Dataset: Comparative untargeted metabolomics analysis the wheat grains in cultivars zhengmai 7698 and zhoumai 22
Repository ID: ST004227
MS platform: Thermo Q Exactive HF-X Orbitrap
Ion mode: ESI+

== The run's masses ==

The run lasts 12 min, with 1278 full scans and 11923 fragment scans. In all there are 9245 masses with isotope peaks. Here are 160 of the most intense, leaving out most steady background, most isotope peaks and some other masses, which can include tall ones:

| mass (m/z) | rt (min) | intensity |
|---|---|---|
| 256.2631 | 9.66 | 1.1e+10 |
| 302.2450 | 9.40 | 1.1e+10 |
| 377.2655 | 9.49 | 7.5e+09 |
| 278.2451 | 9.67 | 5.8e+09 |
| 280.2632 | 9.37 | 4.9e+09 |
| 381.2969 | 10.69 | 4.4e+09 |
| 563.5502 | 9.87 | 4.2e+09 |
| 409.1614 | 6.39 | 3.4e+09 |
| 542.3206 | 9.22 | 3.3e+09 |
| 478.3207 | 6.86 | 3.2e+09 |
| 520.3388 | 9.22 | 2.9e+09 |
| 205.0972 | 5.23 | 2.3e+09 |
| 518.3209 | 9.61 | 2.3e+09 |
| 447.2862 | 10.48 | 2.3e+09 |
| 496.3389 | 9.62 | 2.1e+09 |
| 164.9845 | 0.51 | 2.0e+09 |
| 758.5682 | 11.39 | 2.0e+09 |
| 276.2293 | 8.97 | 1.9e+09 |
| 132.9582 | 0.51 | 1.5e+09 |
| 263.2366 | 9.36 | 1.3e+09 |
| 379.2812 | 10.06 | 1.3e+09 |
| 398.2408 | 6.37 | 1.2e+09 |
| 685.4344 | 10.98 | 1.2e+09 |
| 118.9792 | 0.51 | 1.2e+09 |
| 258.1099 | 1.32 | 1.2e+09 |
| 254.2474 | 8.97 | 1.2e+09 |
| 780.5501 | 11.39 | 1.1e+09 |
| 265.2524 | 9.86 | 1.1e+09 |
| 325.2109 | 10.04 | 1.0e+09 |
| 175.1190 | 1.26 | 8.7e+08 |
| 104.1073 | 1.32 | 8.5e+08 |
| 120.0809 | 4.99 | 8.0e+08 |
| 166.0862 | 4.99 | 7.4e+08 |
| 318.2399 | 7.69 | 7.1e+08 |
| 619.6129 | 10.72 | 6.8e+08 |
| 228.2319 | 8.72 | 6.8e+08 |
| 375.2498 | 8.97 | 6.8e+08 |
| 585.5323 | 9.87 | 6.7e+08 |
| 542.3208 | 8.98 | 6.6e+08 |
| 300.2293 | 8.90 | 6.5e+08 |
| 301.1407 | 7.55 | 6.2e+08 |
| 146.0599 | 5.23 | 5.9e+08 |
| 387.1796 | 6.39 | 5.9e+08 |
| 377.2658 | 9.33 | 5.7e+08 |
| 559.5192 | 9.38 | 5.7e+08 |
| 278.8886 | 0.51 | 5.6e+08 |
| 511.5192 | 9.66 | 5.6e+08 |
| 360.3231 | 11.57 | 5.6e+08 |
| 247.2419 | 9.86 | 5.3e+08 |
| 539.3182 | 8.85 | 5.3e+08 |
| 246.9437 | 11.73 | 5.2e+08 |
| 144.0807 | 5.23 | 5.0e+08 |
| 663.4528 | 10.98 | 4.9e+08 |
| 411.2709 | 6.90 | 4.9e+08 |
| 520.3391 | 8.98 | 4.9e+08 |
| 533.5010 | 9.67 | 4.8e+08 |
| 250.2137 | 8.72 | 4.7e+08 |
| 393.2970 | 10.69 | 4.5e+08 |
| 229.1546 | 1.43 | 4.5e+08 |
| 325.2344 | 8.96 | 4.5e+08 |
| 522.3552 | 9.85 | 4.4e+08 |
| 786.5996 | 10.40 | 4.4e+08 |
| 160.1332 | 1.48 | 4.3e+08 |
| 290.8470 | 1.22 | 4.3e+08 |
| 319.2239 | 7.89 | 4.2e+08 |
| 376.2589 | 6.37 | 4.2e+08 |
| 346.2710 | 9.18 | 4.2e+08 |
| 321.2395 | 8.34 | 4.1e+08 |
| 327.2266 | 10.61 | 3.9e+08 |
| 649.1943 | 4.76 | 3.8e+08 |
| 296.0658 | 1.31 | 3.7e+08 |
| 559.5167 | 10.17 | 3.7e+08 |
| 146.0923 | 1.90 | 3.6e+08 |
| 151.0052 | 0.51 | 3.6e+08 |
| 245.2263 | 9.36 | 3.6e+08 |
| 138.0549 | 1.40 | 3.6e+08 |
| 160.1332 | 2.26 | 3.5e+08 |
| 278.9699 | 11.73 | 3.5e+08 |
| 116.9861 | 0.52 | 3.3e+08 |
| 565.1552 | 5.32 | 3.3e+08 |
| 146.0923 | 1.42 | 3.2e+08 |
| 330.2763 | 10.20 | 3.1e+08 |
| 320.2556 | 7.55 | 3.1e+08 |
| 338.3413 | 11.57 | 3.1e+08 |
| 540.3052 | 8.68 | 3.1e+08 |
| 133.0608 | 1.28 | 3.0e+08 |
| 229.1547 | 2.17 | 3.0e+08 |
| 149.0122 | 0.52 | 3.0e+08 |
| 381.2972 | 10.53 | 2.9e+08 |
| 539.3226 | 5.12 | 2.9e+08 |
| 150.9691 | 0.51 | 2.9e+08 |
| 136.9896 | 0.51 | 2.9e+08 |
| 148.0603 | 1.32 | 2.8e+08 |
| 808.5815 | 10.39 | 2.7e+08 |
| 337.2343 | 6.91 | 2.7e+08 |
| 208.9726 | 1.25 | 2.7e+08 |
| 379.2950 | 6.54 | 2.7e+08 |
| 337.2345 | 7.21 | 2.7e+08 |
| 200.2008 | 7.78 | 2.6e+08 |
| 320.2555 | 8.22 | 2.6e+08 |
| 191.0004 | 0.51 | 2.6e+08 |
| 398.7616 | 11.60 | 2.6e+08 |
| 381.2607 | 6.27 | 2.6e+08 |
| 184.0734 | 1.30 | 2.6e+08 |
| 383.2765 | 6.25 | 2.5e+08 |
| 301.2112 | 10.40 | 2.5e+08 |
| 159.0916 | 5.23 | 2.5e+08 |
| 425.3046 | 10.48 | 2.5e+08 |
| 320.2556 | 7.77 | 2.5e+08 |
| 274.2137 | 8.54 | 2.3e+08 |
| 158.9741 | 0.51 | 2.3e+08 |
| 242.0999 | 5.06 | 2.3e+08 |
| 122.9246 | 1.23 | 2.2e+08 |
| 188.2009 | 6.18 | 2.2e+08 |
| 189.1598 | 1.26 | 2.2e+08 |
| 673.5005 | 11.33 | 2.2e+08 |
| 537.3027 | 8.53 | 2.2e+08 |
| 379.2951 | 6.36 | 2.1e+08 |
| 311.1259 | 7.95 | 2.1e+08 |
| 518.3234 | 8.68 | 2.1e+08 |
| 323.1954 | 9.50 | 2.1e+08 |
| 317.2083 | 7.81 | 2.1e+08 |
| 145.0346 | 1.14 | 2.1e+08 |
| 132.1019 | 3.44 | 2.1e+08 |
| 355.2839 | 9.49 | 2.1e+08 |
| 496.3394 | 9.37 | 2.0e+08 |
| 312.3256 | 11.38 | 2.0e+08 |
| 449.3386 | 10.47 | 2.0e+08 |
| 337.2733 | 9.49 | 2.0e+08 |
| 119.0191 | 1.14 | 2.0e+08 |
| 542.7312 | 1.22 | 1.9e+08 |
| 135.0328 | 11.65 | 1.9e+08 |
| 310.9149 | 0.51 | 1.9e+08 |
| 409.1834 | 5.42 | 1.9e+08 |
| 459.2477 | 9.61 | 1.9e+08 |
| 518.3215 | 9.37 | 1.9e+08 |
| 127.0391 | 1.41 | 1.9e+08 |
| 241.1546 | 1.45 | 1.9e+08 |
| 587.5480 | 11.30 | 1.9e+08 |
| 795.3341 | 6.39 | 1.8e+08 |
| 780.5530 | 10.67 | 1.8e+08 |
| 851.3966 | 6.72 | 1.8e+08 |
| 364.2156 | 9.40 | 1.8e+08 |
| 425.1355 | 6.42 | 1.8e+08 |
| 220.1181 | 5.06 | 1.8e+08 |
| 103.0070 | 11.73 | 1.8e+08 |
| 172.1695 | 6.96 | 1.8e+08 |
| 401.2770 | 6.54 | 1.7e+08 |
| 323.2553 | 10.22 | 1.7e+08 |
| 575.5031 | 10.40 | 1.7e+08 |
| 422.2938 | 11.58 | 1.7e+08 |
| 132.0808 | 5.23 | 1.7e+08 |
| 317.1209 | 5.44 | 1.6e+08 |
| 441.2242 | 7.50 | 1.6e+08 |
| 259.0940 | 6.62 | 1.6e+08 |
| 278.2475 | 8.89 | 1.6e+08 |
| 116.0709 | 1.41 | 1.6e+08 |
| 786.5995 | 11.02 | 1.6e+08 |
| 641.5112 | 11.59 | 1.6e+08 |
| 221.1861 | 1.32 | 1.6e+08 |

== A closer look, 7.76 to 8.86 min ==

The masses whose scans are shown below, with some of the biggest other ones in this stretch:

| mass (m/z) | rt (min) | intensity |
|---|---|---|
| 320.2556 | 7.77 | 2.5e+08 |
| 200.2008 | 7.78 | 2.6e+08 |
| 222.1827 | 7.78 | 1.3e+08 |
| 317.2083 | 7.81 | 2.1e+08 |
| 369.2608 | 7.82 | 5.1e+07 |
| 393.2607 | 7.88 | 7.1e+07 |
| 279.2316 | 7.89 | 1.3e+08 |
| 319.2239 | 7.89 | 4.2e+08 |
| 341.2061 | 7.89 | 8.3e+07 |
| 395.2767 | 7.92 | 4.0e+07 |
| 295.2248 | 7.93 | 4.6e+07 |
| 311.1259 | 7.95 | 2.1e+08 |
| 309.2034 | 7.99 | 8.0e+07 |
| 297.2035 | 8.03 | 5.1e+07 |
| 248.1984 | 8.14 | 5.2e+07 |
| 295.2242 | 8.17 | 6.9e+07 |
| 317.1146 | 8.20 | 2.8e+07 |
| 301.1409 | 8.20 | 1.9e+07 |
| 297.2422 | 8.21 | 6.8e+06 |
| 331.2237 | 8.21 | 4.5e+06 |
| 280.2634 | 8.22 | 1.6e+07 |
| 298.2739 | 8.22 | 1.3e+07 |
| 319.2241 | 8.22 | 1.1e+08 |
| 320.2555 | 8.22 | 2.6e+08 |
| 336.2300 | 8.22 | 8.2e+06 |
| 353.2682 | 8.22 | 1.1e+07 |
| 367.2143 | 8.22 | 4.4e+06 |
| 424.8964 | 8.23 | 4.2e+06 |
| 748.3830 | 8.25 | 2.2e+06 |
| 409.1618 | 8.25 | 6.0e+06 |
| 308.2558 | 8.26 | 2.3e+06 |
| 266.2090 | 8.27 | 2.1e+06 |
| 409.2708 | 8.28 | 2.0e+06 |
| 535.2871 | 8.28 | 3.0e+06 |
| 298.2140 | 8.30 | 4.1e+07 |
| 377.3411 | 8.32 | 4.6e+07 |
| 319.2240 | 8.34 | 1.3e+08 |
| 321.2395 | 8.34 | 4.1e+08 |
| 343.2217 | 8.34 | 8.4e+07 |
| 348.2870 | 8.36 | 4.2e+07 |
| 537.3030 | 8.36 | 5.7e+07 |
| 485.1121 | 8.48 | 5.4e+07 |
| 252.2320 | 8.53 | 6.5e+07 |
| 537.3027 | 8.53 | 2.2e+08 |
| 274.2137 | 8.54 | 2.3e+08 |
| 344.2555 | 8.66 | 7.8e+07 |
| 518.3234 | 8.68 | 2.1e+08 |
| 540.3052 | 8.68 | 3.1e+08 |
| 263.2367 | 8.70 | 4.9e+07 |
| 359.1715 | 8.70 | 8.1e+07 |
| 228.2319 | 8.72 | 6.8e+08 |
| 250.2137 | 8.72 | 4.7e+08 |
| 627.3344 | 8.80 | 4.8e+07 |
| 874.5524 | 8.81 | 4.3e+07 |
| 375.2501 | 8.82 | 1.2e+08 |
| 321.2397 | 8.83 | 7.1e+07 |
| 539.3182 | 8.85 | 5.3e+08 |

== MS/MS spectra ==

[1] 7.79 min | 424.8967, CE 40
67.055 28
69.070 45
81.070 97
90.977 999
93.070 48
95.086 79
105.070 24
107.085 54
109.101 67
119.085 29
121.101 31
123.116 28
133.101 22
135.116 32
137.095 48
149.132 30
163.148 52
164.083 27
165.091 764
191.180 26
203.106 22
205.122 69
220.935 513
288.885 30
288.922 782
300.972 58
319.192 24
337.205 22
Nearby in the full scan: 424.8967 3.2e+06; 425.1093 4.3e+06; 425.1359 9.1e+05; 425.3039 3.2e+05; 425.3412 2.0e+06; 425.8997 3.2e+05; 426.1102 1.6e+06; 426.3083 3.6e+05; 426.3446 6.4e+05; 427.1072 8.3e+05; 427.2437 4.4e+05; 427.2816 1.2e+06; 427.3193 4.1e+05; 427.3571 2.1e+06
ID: Low-mass fragments fit 109.101 C8H13+, 107.085 C8H11+, 95.086 C7H11+, 81.070 C6H9+. No formula scored well. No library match. The spectrum may be mixed.

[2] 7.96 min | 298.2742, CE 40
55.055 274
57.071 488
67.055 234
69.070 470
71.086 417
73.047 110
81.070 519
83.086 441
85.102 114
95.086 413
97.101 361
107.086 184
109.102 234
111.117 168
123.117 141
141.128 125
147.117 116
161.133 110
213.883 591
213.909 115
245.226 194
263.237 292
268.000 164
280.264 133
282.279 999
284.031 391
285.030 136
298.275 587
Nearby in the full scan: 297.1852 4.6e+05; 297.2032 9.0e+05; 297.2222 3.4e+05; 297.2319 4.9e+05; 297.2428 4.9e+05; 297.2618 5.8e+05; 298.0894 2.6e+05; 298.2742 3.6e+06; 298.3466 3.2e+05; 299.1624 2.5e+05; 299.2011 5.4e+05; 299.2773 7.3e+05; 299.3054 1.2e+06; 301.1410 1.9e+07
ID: Ion formula C18H36NO2+; adduct and structure open. Confidence 1.00.
Assigned peaks:
55.055: C4H7+
57.071: C4H9+
67.055: C5H7+
69.070: C5H9+
71.086: C5H11+
81.070: C6H9+
83.086: C6H11+
85.102: C6H13+
95.086: C7H11+
97.101: C7H13+
107.086: C8H11+
109.102: C8H13+
111.117: C8H15+
123.117: C9H15+
141.128: C9H17O+
147.117: C11H15+
161.133: C12H17+
245.226: C18H29+ (2 H2O + NH3 lost)
263.237: C18H31O+ (H2O + NH3 lost)
280.264: C18H34NO+ (H2O lost)
298.275: C18H36NO2+ precursor

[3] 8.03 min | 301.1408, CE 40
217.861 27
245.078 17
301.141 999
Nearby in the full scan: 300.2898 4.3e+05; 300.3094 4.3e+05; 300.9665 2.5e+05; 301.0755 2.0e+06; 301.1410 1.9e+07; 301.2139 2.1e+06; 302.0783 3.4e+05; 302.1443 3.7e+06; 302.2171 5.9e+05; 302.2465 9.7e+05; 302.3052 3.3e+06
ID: Ion formula C16H22NaO4+; adduct and structure open. This scan alone may not settle the call.

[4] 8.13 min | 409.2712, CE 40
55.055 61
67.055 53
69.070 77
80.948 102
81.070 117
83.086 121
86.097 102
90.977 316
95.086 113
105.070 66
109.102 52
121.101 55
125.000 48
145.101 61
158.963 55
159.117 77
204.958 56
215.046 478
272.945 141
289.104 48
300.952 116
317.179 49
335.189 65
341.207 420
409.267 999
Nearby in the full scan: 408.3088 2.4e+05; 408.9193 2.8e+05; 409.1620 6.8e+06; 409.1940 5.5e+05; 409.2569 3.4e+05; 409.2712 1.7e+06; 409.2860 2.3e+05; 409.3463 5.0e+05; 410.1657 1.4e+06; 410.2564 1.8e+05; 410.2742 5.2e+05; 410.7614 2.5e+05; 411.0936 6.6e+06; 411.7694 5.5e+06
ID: Low-mass fragments fit 159.117 C12H15+, 145.101 C11H13+, 121.101 C9H13+, 109.102 C8H13+, 105.070 C8H9+, 95.086 C7H11+, 86.097 C5H12N+, 83.086 C6H11+, 81.070 C6H9+, 69.070 C5H9+, 67.055 C5H7+, 55.055 C4H7+. Possible markers: 86.097 (leucine or isoleucine immonium). No formula scored well. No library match. The spectrum may be mixed.

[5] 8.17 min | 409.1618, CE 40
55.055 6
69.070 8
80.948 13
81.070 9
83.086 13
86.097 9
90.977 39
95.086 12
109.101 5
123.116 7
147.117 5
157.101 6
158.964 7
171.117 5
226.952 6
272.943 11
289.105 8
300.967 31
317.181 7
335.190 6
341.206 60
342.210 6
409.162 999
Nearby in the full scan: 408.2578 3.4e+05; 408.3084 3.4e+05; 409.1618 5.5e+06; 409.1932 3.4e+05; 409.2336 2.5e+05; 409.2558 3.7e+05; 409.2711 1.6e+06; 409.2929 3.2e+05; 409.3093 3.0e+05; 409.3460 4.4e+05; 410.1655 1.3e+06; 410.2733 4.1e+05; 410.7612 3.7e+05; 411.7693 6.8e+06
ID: Low-mass fragments fit 171.117 C13H15+, 157.101 C12H13+, 147.117 C11H15+, 123.116 C9H15+, 95.086 C7H11+, 86.097 C5H12N+, 83.086 C6H11+, 81.070 C6H9+, 69.070 C5H9+, 55.055 C4H7+. No formula scored well. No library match.

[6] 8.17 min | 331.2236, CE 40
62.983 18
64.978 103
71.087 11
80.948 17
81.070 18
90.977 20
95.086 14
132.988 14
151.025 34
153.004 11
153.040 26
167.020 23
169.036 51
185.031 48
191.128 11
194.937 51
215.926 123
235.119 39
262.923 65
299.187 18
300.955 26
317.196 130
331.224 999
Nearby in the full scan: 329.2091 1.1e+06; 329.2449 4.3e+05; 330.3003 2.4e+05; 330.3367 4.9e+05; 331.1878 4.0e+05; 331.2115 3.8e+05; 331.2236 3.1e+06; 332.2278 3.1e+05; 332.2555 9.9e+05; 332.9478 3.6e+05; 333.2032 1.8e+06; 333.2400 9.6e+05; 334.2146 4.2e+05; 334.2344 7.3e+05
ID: Low-mass fragments fit 95.086 C7H11+, 81.070 C6H9+. No formula scored well. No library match.

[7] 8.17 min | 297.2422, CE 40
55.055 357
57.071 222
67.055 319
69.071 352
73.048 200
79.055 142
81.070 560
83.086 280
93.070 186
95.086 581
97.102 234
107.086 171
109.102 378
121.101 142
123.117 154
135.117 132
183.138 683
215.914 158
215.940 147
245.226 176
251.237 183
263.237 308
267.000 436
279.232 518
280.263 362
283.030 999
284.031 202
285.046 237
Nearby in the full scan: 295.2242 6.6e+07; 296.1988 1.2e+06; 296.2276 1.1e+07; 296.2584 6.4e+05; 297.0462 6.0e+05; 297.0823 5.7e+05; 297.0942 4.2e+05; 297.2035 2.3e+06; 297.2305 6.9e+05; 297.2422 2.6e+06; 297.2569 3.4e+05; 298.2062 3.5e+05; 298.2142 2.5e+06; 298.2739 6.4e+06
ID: Ion formula C18H33O3+; adduct and structure open. Confidence 1.00. The spectrum may be mixed.
Assigned peaks:
55.055: C4H7+
57.071: C4H9+
67.055: C5H7+
69.071: C5H9+
79.055: C6H7+
81.070: C6H9+
83.086: C6H11+
93.070: C7H9+
95.086: C7H11+
97.102: C7H13+
107.086: C8H11+
109.102: C8H13+
121.101: C9H13+
123.117: C9H15+
135.117: C10H15+
183.138: C11H19O2+
251.237: C17H31O+ (CH2O2 lost)
279.232: C18H31O2+ (H2O lost)

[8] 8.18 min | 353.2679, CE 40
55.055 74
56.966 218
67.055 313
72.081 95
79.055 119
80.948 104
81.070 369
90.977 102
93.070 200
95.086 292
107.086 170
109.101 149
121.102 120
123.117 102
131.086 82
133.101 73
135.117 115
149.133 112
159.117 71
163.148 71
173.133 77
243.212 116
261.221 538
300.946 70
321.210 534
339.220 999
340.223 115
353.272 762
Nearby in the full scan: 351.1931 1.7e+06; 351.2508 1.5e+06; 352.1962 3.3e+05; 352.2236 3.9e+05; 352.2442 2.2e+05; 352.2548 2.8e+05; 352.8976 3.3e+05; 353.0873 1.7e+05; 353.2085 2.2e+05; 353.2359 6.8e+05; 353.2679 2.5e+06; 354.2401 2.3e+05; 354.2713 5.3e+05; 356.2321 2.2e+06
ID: Low-mass fragments fit 163.148 C12H19+, 149.133 C11H17+, 135.117 C10H15+, 133.101 C10H13+, 131.086 C10H11+, 123.117 C9H15+, 121.102 C9H13+, 109.101 C8H13+, 107.086 C8H11+, 95.086 C7H11+, 93.070 C7H9+, 81.070 C6H9+, 79.055 C6H7+, 72.081 C4H10N+, 67.055 C5H7+, 55.055 C4H7+. No formula scored well. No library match.

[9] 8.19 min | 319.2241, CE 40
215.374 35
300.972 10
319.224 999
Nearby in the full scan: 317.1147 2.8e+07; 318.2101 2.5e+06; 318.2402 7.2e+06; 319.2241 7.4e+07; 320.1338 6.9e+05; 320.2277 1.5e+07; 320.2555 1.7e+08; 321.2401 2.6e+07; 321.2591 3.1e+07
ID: Ion formula C18H32NaO3+; adduct and structure open. This ion alone may not settle the call.

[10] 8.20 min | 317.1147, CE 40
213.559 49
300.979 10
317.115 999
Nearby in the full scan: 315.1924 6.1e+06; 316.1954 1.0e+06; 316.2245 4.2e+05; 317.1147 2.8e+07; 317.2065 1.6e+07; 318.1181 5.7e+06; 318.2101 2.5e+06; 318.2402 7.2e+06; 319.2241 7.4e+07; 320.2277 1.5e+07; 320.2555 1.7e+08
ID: Ion formula C19H18NaO3+; adduct and structure open. This ion alone may not settle the call.

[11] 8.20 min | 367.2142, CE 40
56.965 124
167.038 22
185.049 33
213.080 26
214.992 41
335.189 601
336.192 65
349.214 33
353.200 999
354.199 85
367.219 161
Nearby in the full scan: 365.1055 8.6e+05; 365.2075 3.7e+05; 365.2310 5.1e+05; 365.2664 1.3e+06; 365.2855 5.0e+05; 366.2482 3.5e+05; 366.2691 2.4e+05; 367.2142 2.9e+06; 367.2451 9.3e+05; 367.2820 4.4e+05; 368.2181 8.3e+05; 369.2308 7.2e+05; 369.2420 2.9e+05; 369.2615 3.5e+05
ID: Losses from the precursor: CH4O to 335.189. Candidate ion formulas, none certain: C17H35O6S+, score 0.48. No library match.

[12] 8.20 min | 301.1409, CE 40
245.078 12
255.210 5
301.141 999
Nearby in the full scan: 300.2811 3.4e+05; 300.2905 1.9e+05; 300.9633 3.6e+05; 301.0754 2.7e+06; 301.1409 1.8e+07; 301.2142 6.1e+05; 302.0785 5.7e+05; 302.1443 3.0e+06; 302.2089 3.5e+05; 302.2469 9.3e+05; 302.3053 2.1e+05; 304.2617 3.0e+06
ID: Ion formula C16H22NaO4+; adduct and structure open. This scan alone may not settle the call. Confidence 0.90.
Structure candidates for C16H22O4 [M+Na]+, most likely first:
Dibutyl phthalate, CCCCOC(=O)c1ccccc1C(=O)OCCCC (0.29)
none of these (0.71)
Assigned peaks:
245.078: C12H14NaO4+ (C4H8 lost)
301.141: C16H22NaO4+ precursor

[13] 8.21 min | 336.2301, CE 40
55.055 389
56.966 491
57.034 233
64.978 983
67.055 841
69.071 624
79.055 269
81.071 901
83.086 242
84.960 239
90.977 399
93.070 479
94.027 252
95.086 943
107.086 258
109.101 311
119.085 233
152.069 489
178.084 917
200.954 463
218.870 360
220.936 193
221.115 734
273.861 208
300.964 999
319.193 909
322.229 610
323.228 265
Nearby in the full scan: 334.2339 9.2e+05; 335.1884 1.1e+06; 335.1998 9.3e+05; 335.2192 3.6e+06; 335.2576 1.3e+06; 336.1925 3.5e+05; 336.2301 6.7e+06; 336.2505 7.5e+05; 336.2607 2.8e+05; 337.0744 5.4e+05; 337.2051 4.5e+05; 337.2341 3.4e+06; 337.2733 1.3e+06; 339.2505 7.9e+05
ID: This mass peaks at the same time as that of scan 2, and the two masses fit one molecule, C18H35NO2, as [M+H]+ there and [M+K]+ here. From this scan alone: Low-mass fragments fit 119.085 C9H11+, 109.101 C8H13+, 107.086 C8H11+, 95.086 C7H11+, 93.070 C7H9+, 83.086 C6H11+, 81.071 C6H9+, 79.055 C6H7+, 69.071 C5H9+, 67.055 C5H7+, 57.034 C3H5O+, 55.055 C4H7+. No formula scored well. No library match.

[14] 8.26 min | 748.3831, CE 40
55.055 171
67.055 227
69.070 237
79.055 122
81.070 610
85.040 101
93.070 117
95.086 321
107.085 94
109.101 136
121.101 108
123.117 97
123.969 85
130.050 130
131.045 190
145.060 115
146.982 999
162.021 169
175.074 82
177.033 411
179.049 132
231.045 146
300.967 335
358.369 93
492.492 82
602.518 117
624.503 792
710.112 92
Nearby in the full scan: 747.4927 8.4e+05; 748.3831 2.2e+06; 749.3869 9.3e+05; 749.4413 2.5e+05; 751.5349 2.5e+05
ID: Low-mass fragments fit 130.050 C5H8NO3+, 123.117 C9H15+, 121.101 C9H13+, 109.101 C8H13+, 95.086 C7H11+, 93.070 C7H9+, 85.040 C3H5N2O+, 81.070 C6H9+, 79.055 C6H7+, 69.070 C5H9+, 67.055 C5H7+, 55.055 C4H7+. No formula scored well. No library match.

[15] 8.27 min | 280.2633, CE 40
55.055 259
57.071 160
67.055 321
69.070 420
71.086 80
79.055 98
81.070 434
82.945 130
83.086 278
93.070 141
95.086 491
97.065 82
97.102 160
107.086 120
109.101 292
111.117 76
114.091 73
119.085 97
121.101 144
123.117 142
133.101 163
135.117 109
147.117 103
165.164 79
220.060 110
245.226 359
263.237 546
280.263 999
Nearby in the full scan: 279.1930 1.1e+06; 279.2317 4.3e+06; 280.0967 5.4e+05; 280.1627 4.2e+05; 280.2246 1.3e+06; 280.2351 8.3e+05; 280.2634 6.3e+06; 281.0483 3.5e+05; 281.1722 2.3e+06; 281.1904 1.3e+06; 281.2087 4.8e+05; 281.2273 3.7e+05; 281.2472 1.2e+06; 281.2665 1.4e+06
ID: This mass peaks at the same time as that of scan 2, and together they fit one molecule, C18H35NO2, as [M+H]+ there and [M+H-H2O]+ here. That would make the ion C18H34NO+.
Assigned peaks:
55.055: C4H7+
57.071: C4H9+
67.055: C5H7+
69.070: C5H9+
71.086: C5H11+
79.055: C6H7+
81.070: C6H9+
83.086: C6H11+
93.070: C7H9+
95.086: C7H11+
97.065: C6H9O+
97.102: C7H13+
107.086: C8H11+
109.101: C8H13+
111.117: C8H15+
114.091: C6H12NO+
119.085: C9H11+
121.101: C9H13+
123.117: C9H15+
133.101: C10H13+
135.117: C10H15+
147.117: C11H15+
165.164: C12H21+
245.226: C18H29+ (H2O + NH3 lost)
263.237: C18H31O+ (NH3 lost)
280.263: C18H34NO+ precursor

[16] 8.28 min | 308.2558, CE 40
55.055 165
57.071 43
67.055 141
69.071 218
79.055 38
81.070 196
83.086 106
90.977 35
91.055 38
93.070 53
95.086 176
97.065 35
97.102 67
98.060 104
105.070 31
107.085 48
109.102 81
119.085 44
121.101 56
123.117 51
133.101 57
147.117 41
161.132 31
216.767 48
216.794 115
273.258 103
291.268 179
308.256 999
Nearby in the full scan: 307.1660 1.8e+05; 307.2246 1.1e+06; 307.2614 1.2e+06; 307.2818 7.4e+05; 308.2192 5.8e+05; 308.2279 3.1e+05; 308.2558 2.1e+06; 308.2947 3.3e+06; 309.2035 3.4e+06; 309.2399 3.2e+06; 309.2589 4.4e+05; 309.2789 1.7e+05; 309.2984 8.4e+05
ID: Low-mass fragments fit 107.085 C8H11+, 105.070 C8H9+, 98.060 C5H8NO+, 97.102 C7H13+, 97.065 C6H9O+, 95.086 C7H11+, 93.070 C7H9+, 91.055 C7H7+, 83.086 C6H11+, 81.070 C6H9+, 79.055 C6H7+, 69.071 C5H9+, 67.055 C5H7+, 57.071 C4H9+, 55.055 C4H7+. Possible markers: 91.055 (benzyl or tropylium). No formula scored well. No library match. The spectrum may be mixed.

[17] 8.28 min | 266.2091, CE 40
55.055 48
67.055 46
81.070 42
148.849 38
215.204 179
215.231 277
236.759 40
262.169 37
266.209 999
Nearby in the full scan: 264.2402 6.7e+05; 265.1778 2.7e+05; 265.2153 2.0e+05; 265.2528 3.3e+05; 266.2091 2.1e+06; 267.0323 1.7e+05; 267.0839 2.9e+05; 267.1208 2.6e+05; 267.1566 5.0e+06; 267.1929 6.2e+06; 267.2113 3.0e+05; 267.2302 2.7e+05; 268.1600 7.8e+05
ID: Low-mass fragments fit 55.055 C4H7+. No formula scored well. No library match.

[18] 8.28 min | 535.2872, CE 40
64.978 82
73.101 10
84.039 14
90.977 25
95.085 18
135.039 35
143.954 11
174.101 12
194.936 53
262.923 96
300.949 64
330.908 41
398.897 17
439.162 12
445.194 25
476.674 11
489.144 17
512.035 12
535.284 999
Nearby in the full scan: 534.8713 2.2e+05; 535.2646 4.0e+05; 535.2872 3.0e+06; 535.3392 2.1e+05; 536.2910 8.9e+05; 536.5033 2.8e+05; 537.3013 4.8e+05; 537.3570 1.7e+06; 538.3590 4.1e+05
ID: Low-mass fragments fit 95.085 C7H11+, 73.101 C5H13+. No formula scored well. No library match.

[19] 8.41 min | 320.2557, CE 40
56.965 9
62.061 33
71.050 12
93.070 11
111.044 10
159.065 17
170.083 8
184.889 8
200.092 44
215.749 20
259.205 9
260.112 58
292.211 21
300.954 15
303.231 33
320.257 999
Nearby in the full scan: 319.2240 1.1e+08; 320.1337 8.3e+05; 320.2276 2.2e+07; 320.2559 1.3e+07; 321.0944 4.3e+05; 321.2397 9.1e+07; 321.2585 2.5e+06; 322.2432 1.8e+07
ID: This mass peaks at the same time as that of scan 2, and the two masses fit one molecule, C18H35NO2, as [M+H]+ there and [M+Na]+ here. That would make the ion C18H35NNaO2+.

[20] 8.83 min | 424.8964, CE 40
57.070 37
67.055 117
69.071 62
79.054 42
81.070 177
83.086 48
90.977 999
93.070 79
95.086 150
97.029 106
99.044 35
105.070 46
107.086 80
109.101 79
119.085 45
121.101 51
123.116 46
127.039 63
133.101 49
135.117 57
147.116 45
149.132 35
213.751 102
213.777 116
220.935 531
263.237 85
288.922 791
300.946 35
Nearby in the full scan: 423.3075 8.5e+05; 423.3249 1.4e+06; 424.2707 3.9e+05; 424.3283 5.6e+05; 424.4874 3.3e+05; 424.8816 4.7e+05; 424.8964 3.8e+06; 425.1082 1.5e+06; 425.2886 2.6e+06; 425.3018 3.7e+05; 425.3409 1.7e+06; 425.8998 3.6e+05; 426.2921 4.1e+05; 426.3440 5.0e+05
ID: Low-mass fragments fit 135.117 C10H15+, 121.101 C9H13+, 109.101 C8H13+, 107.086 C8H11+, 97.029 C5H5O2+, 95.086 C7H11+, 93.070 C7H9+, 81.070 C6H9+, 69.071 C5H9+, 67.055 C5H7+. No formula scored well. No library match. The spectrum may be mixed.

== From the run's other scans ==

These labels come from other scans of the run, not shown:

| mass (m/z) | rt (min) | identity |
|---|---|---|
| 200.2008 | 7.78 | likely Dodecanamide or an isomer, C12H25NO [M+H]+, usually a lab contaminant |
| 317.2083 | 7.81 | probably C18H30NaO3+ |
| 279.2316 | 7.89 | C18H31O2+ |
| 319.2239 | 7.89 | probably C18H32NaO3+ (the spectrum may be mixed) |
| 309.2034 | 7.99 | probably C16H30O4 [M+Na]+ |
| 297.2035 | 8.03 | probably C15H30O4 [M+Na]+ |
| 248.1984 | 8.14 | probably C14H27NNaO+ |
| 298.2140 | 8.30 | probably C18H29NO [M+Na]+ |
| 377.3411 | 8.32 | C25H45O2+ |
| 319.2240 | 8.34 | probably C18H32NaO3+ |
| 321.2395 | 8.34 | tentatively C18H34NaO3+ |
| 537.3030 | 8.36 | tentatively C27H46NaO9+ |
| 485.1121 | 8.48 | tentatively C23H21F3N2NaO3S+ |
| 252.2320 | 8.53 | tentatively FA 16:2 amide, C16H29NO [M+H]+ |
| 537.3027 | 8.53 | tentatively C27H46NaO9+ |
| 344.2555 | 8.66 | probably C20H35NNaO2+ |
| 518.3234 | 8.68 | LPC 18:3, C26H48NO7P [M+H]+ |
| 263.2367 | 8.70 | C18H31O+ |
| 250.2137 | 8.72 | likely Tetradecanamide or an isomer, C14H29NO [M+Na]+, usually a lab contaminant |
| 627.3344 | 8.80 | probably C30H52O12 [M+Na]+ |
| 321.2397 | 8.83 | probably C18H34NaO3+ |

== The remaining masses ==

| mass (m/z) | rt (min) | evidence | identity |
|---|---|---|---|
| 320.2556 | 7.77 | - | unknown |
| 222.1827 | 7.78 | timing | probably [M+Na]+ of the molecule that gives 200.2008 (likely Dodecanamide or an isomer), usually a lab contaminant |
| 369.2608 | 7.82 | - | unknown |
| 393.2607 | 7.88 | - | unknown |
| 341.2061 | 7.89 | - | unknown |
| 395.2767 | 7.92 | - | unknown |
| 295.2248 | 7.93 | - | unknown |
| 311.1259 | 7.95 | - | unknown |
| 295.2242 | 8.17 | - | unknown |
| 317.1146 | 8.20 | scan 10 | probably C19H18NaO3+ |
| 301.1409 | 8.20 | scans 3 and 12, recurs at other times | probably C16H22NaO4+ (perhaps background, or a peak's tail) |
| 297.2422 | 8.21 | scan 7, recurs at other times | C18H33O3+ (the spectrum may be mixed) (perhaps background, or a peak's tail) |
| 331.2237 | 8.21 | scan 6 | unknown |
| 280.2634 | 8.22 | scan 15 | C18H34NO+ |
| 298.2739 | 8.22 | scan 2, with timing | probably [M+H]+ of the molecule that gives 320.2555 (C18H35NO2) |
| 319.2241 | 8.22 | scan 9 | probably C18H32NaO3+ |
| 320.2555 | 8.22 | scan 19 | probably C18H35NNaO2+ (the spectrum may be mixed), which with 298.2739 and 336.2300 fits [M+Na]+ of C18H35NO2 |
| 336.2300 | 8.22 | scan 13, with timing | probably [M+K]+ of the molecule that gives 320.2555 (C18H35NO2) |
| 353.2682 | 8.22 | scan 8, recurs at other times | unknown (perhaps background, or a peak's tail) |
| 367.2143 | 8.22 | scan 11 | unknown |
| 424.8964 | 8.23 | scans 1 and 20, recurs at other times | unknown (perhaps background, or a peak's tail) |
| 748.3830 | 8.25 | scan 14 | unknown |
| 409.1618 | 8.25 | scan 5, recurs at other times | unknown (perhaps background, or a peak's tail) |
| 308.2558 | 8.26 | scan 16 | unknown |
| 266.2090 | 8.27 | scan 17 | unknown |
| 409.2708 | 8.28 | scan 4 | unknown |
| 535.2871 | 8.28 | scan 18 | unknown |
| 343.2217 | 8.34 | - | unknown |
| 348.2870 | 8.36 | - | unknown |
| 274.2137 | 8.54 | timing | probably [M+Na]+ of the molecule that gives 252.2320 (tentatively FA 16:2 amide) |
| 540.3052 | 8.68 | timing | probably [M+Na]+ of the molecule that gives 518.3234 (LPC 18:3) |
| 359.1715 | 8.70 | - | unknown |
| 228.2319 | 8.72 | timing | probably [M+H]+ of the molecule that gives 250.2137 (likely Tetradecanamide or an isomer), usually a lab contaminant |
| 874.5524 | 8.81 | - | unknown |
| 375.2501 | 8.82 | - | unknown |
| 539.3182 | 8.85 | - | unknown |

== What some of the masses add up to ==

- At 7.78 min, 2 masses probably come from one molecule, likely Dodecanamide or an isomer (C12H25NO), usually a lab contaminant: 200.2008 [M+H]+ and 222.1827 [M+Na]+.
- At 8.22 min, 3 masses probably come from one molecule, C18H35NO2: 320.2555 [M+Na]+, 298.2739 [M+H]+ and 336.2300 [M+K]+.
- At 8.53 min, 2 masses probably come from one molecule, tentatively FA 16:2 amide (C16H29NO): 252.2320 [M+H]+ and 274.2137 [M+Na]+.
- At 8.68 min, 2 masses probably come from one molecule, LPC 18:3 (C26H48NO7P): 518.3234 [M+H]+ and 540.3052 [M+Na]+.
- At 8.72 min, 2 masses probably come from one molecule, likely Tetradecanamide or an isomer (C14H29NO), usually a lab contaminant: 250.2137 [M+Na]+ and 228.2319 [M+H]+.